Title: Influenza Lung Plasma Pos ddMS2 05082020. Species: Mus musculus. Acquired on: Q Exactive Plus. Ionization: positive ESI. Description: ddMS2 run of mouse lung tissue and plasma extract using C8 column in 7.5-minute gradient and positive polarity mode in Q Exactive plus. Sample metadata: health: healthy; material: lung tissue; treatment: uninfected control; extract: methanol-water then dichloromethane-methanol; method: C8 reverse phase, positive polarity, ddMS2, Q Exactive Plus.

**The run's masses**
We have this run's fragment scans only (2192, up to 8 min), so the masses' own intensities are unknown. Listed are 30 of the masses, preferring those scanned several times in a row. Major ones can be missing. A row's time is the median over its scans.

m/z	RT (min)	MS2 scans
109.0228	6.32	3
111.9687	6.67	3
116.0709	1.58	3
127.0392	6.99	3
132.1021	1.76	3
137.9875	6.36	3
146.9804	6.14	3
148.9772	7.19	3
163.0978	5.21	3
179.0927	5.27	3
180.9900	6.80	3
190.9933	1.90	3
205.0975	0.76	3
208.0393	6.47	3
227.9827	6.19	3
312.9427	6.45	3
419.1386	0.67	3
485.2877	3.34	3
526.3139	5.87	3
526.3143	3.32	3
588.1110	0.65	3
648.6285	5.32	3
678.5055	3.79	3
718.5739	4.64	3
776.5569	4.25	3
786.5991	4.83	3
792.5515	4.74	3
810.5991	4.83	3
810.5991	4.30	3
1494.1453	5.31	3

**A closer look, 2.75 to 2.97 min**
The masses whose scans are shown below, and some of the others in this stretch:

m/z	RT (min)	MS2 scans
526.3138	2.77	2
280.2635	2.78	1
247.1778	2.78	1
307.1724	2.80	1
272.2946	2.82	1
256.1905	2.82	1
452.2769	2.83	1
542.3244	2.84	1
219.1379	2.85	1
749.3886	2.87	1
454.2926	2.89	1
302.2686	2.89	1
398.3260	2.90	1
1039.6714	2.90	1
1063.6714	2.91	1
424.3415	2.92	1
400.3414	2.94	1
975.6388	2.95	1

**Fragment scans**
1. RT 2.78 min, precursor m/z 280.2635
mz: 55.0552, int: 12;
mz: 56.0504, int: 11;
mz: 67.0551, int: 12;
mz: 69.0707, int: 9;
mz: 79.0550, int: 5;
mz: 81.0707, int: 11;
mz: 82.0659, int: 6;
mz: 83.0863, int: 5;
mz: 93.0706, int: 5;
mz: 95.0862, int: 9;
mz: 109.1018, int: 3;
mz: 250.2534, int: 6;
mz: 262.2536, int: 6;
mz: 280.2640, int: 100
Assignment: Ion formula C18H34NO+; adduct and structure open.
Peak assignments:
- 55.0552 = C4H7+
- 56.0504 = C3H6N+
- 67.0551 = C5H7+
- 69.0707 = C5H9+
- 79.0550 = C6H7+
- 81.0707 = C6H9+
- 82.0659 = C5H8N+
- 83.0863 = C6H11+
- 93.0706 = C7H9+
- 95.0862 = C7H11+
- 109.1018 = C8H13+
- 250.2534 = C17H32N+
- 262.2536 = C18H32N+
- 280.2640 = C18H34NO+ precursor

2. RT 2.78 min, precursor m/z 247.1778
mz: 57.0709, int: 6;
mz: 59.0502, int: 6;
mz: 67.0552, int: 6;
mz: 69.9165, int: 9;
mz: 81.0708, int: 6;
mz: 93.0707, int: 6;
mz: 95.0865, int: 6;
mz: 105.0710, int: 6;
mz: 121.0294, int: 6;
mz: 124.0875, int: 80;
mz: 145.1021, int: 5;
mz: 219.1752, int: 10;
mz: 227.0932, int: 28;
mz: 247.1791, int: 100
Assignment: Likely Dicyclohexylurea, O=C(NC1CCCCC1)NC1CCCCC1 (C13H24N2O, [M+Na]+). Likely class: Organic carbonic acids and derivatives. This ion alone may not settle the call.
Peak assignments:
- 57.0709 = C4H9+
- 59.0502 = C3H7O+
- 67.0552 = C5H7+
- 81.0708 = C6H9+
- 93.0707 = C7H9+
- 95.0865 = C7H11+
- 105.0710 = C8H9+
- 145.1021 = C11H13+
- 247.1791 = C13H24N2NaO+ precursor

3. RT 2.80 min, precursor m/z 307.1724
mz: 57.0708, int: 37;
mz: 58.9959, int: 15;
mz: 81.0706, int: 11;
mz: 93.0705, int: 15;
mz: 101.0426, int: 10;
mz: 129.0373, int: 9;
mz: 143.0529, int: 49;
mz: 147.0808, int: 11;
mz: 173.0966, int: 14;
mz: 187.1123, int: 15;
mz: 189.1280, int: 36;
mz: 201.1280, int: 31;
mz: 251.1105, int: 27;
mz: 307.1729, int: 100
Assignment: Mass differences fit C4H8 to 251.1105. Ranked ion formulas (unconfirmed): C18H27O2S+, score 0.87. If C18H27O2S+: fragments: 251.1105 C14H19O2S+, 201.1280 C14H17O+, 189.1280 C13H17O+, 187.1123 C13H15O+, 173.0966 C12H13O+, 147.0808 C10H11O+, 143.0529 C7H11OS+, 129.0373 C6H9OS+, 101.0426 C5H9S+, 93.0705 C7H9+, 81.0706 C6H9+, 58.9959 C2H3S+, 57.0708 C4H9+. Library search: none.

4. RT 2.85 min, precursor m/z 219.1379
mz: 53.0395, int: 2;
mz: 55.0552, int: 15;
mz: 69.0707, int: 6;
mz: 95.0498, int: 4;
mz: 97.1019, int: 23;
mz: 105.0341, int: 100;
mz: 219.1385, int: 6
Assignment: Ion formula C14H19O2+; adduct and structure open. Likely class: Benzene and substituted derivatives.
Peak assignments:
- 55.0552 = C4H7+
- 69.0707 = C5H9+
- 95.0498 = C6H7O+
- 97.1019 = C7H13+
- 105.0341 = C7H5O+
- 219.1385 = C14H19O2+ precursor

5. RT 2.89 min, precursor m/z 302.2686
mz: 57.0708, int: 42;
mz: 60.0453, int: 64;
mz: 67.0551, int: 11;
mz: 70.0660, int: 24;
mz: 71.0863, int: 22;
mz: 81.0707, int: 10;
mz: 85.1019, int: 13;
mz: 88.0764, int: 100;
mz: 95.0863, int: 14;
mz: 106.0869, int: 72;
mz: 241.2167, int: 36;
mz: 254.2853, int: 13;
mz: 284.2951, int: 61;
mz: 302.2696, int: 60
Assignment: Likely formula C17H35NO3 ([M+H]+, ion C17H36NO3+). Likely class: Fatty Acyls.
Peak assignments:
- 57.0708 = C4H9+
- 60.0453 = C2H6NO+
- 67.0551 = C5H7+
- 70.0660 = C4H8N+
- 71.0863 = C5H11+
- 81.0707 = C6H9+
- 85.1019 = C6H13+
- 88.0764 = C4H10NO+
- 95.0863 = C7H11+
- 106.0869 = C4H12NO2+
- 241.2167 = C15H29O2+
- 302.2696 = C17H36NO3+ precursor
Candidates for C17H35NO3 [M+H]+, with the chance of each:
- N,N-bis(2-hydroxyethyl)tridecanamide, CCCCCCCCCCCCC(=O)N(CCO)CCO 0.33
- other 0.67

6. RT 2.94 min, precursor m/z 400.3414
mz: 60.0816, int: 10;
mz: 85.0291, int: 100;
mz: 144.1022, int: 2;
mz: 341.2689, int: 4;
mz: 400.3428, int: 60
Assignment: Ion formula C23H46NO4+; adduct and structure open. Likely class: Fatty Acyls.
Peak assignments:
- 60.0816 = C3H10N+
- 85.0291 = C4H5O2+
- 341.2689 = C20H37O4+
- 400.3428 = C23H46NO4+ precursor

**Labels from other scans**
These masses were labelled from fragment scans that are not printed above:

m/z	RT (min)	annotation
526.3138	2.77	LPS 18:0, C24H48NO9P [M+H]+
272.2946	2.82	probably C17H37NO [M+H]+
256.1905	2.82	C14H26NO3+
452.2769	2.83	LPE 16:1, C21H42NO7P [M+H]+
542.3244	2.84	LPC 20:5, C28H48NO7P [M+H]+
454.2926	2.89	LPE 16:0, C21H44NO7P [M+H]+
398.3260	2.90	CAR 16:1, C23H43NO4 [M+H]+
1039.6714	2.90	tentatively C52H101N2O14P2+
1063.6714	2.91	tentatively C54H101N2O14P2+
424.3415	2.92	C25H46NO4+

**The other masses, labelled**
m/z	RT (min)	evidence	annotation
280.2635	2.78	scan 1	C18H34NO+
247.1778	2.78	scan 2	likely Dicyclohexylurea, C13H24N2O [M+Na]+, usually a lab contaminant
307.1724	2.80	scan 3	unknown
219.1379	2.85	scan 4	C14H19O2+
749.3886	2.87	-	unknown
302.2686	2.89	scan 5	probably C17H35NO3 [M+H]+
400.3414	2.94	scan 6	C23H46NO4+
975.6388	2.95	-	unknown